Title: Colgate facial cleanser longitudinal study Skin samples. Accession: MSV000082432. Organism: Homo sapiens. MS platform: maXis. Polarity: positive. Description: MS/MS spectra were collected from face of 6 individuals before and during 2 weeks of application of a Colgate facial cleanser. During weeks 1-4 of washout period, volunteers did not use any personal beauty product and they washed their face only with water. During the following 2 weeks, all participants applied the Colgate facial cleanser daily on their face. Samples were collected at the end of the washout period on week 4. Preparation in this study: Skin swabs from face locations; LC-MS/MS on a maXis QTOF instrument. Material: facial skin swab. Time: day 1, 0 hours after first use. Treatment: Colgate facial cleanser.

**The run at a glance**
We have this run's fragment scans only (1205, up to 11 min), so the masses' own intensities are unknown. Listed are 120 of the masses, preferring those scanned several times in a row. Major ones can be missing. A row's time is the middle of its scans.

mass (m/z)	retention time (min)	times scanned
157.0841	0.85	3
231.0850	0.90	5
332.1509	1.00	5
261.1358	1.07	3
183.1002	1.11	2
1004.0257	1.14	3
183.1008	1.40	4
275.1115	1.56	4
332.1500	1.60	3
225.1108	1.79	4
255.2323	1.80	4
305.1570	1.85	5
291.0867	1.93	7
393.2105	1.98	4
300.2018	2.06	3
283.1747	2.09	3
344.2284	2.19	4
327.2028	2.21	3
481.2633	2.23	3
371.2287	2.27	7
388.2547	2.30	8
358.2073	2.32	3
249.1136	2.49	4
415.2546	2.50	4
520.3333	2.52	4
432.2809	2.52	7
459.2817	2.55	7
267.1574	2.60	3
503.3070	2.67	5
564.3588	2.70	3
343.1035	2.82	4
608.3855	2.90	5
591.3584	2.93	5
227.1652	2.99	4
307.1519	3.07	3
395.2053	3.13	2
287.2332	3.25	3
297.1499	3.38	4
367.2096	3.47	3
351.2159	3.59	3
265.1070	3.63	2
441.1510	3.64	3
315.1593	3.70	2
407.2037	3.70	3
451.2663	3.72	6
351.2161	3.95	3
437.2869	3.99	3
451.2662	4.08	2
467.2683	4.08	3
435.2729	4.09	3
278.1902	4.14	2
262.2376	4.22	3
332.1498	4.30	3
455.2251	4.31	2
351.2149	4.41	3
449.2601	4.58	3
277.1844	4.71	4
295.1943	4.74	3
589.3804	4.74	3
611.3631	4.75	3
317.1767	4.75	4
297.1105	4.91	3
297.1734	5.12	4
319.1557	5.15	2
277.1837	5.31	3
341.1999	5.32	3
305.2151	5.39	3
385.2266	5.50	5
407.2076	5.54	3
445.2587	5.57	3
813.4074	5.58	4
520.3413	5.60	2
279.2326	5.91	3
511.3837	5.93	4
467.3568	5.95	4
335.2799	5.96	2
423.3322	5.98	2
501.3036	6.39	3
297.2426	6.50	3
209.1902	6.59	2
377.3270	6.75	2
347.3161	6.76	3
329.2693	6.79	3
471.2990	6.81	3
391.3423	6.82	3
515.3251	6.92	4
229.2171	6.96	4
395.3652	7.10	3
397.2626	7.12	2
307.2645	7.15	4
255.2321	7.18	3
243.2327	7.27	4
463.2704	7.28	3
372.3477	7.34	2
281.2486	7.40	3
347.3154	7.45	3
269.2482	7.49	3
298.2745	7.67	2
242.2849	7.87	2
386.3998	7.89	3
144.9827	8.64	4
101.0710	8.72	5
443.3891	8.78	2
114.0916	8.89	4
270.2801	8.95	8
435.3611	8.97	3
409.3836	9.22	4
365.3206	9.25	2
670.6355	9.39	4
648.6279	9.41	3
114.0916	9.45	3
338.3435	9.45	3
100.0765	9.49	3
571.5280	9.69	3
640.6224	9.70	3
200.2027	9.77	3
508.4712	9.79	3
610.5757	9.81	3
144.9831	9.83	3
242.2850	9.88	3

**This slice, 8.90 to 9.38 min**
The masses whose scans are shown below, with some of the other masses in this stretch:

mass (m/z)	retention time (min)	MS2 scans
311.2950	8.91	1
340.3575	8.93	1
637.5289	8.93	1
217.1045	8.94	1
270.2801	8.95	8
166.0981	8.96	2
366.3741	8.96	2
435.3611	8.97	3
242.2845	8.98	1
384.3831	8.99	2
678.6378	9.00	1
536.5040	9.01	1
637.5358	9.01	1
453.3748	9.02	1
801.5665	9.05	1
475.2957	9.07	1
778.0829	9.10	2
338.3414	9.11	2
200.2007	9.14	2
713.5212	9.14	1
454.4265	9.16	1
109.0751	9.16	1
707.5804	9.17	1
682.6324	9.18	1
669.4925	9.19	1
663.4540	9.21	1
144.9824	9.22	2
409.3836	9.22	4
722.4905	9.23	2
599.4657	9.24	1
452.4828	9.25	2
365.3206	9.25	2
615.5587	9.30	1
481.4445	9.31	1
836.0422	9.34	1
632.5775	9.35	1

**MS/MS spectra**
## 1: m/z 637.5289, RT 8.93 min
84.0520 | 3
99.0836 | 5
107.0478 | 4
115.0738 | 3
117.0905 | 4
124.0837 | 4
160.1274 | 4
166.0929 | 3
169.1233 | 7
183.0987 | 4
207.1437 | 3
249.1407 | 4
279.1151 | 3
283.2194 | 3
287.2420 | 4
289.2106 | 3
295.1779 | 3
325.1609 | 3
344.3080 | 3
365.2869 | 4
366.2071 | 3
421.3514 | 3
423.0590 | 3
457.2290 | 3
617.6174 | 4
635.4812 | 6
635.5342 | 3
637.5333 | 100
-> Small ions: 169.1233 C10H17O2+.

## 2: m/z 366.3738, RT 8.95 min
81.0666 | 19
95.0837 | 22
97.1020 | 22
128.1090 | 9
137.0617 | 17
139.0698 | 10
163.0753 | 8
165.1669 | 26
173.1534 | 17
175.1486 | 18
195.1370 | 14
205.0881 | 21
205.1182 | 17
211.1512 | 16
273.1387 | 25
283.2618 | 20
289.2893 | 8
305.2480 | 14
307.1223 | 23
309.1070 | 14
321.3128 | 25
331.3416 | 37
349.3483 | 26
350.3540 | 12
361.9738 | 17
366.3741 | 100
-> Best ion formula, uncertain: C24H48NO+. A better scan would help confirm this.

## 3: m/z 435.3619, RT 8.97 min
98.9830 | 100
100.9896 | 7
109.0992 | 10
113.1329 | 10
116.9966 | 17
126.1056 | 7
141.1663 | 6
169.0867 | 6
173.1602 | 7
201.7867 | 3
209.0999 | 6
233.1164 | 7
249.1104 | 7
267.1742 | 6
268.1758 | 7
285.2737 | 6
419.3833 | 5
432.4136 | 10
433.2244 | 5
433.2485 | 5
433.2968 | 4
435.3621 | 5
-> Best ion formula, uncertain: C24H52O4P+. Estimated probability 0.79.
Fragment ions:
  98.9830: H4O4P+
  113.1329: C8H17+
  435.3621: C24H52O4P+ (precursor)
Chance of each structure for C24H51O4P [M+H]+:
  Tris(2-ethylhexyl)phosphate, CCCCC(CC)COP(=O)(OCC(CC)CCCC)OCC(CC)CCCC 0.34
  something else 0.66

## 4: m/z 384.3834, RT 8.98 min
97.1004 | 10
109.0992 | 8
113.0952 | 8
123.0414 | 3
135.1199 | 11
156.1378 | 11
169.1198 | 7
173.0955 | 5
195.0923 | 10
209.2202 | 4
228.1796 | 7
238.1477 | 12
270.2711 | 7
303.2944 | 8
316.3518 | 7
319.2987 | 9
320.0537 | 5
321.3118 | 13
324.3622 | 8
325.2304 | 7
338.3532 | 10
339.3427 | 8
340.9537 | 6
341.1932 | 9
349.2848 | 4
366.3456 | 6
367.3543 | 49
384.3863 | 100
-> Composition C24H50NO2+; not identified further.

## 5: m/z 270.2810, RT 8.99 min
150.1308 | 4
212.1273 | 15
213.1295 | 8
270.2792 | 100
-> Best ion formula, uncertain: C17H36NO+. A better scan would help confirm this.

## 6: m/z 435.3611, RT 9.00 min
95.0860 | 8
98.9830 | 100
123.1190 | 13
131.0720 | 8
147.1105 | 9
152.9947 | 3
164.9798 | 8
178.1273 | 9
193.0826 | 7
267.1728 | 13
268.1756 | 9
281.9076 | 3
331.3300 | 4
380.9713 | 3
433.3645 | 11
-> C24H52O4P+; most likely C24H51O4P as [M+H]+. No structure assigned. Estimated probability 0.76.
Fragment ions:
  95.0860: C7H11+
  98.9830: H4O4P+
  267.1728: C12H28O4P+
Chance of each structure for C24H51O4P [M+H]+:
  Tris(2-ethylhexyl)phosphate, CCCCC(CC)COP(=O)(OCC(CC)CCCC)OCC(CC)CCCC 0.34
  didodecyl hydrogen phosphate, CCCCCCCCCCCCOP(=O)(O)OCCCCCCCCCCCC 0.03
  something else 0.63

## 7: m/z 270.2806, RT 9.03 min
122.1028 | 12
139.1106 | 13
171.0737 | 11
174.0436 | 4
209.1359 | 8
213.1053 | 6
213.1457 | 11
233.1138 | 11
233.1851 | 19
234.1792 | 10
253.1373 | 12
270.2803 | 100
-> Best ion formula, uncertain: C17H36NO+. A better scan would help confirm this.

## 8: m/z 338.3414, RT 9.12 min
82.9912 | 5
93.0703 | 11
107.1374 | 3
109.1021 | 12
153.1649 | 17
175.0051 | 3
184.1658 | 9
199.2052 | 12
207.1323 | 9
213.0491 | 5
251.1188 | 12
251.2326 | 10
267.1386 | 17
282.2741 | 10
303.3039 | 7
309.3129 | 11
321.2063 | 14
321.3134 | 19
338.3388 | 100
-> Composition C22H44NO+; not identified further.

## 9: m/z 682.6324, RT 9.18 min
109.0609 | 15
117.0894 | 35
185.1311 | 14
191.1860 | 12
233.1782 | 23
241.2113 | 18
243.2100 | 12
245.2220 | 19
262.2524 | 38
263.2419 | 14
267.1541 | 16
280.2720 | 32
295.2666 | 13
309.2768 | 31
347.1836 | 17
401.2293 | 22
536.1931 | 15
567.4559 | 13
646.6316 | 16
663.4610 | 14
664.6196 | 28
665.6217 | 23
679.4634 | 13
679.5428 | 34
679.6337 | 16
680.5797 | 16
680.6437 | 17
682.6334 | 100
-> Best ion formula, uncertain: C42H84NO5+.

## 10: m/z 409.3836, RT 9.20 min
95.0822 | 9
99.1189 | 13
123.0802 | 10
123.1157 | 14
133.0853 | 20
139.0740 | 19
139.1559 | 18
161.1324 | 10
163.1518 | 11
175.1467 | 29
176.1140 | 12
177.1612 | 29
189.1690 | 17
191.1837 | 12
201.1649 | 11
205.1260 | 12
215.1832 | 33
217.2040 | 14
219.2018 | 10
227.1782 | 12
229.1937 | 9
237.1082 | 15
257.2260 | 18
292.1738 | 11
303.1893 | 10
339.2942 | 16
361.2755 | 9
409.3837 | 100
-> Composition C30H49+; not identified further. A better scan would help confirm this. Much of the strong signal is not assigned to this ion.

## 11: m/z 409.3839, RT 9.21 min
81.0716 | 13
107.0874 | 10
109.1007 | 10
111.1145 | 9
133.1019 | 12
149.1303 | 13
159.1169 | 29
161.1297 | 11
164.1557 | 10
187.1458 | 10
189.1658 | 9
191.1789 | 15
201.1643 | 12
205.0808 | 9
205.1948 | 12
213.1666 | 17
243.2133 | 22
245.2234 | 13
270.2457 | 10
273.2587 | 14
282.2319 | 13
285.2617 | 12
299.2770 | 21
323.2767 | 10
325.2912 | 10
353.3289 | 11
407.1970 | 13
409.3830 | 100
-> Composition C30H49+; not identified further. A better scan would help confirm this.

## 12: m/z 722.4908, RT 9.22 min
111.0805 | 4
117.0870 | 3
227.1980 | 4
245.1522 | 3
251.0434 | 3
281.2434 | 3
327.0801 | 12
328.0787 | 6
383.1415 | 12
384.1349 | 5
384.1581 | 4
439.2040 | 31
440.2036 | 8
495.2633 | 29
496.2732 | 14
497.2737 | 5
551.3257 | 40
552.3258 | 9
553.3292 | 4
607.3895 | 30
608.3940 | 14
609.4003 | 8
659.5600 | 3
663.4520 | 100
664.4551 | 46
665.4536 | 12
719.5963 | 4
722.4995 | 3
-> Best ion formula, uncertain: C44H69NO5P+. Estimated probability 0.58.
Fragment ions:
  111.0805: C7H11O+
  439.2040: C26H32O4P+
  495.2633: C30H40O4P+
  551.3257: C34H48O4P+
  552.3258: C33H47NO4P+
  607.3895: C38H56O4P+
  663.4520: C42H64O4P+ loss of C2H5NO

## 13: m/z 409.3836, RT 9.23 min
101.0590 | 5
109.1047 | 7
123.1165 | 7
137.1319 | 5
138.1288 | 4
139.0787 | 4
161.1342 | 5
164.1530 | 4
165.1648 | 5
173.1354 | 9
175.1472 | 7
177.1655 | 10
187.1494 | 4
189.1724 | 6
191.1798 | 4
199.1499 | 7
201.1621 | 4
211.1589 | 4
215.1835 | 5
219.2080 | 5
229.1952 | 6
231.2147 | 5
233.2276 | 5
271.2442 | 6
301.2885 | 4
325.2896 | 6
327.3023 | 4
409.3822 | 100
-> Best ion formula, uncertain: C30H49+. A better scan would help confirm this.

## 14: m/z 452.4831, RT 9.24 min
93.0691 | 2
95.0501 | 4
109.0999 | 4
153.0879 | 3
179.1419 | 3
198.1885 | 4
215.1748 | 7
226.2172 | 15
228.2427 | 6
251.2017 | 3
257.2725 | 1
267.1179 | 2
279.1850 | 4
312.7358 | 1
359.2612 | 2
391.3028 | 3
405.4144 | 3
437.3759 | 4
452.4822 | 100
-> Best ion formula, uncertain: C30H62NO+. A better scan would help confirm this.

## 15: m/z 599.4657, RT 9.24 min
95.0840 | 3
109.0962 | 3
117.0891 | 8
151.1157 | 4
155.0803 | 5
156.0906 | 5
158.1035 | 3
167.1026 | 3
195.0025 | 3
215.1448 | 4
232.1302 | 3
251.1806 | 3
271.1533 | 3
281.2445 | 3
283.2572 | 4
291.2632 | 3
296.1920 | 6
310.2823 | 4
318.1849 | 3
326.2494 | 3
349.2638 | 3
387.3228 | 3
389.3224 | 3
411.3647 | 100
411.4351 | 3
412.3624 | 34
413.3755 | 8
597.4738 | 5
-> Best ion formula, uncertain: C38H63O5+. A better scan would help confirm this. Estimated probability 0.72.
Fragment ions:
  411.3647: C29H47O+
  413.3755: C29H49O+
Chance of each structure for C38H62O5 [M+H]+:
  CCC(CCC(C)C1CCC2C3C(=O)C=C4CC(OC(=O)CCCCCCCC(=O)O)CCC4(C)C3CCC12C)C(C)C (in silico) 0.10
  something else 0.90

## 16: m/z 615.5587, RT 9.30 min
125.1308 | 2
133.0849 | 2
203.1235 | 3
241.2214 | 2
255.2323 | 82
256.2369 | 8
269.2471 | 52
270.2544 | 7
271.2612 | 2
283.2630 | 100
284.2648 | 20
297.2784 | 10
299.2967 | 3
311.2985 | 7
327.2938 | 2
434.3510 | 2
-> Candidate ion formulas, none certain: C37H75O6+, score 0.21.

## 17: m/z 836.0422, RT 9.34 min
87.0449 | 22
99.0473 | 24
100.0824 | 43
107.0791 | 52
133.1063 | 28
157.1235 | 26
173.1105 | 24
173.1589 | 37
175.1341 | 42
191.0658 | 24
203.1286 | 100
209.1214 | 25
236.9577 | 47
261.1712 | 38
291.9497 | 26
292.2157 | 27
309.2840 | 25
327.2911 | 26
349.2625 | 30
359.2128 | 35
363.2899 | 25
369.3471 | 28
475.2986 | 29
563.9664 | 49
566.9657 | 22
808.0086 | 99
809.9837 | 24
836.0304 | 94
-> Precursor loses C2H4 to 808.0086. Small ions: 87.0449 C4H7O2+.

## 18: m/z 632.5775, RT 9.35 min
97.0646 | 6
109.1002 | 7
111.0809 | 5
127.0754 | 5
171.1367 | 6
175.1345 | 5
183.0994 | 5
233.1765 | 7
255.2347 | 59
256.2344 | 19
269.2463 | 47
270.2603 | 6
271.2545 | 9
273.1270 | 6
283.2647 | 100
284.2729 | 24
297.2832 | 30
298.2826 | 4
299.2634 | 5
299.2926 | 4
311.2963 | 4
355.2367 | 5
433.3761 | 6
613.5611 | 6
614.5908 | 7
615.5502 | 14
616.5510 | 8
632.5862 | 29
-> Precursor loses NH3 to 615.5502. Small ions: 111.0809 C7H11O+.

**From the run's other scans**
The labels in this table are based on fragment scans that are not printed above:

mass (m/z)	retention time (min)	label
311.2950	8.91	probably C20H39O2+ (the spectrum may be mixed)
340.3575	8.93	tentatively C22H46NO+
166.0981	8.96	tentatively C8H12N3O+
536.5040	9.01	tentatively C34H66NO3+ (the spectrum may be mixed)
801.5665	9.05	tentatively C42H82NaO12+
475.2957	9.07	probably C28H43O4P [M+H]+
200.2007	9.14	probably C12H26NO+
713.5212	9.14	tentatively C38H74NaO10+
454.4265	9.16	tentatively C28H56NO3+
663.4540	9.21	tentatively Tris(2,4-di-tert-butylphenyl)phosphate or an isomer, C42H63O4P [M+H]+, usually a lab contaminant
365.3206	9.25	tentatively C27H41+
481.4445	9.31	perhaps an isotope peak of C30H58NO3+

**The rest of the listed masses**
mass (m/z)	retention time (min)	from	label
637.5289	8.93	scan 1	unlabelled
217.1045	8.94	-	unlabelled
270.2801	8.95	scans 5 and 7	tentatively C17H36NO+
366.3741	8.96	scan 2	tentatively C24H48NO+
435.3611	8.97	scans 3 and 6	probably C24H51O4P [M+H]+
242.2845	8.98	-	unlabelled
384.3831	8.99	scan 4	probably C24H50NO2+
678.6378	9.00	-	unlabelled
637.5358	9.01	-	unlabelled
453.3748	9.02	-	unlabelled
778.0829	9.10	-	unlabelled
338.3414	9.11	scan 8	probably C22H44NO+
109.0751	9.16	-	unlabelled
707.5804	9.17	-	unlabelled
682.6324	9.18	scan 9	tentatively C42H84NO5+
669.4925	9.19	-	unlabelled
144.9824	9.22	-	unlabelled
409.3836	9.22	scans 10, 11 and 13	probably C30H49+ (the spectrum may be mixed)
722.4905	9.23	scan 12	tentatively C44H69NO5P+
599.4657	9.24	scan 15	tentatively C38H63O5+
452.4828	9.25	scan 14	tentatively C30H62NO+
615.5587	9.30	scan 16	unlabelled
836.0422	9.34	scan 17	unlabelled
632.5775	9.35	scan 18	unlabelled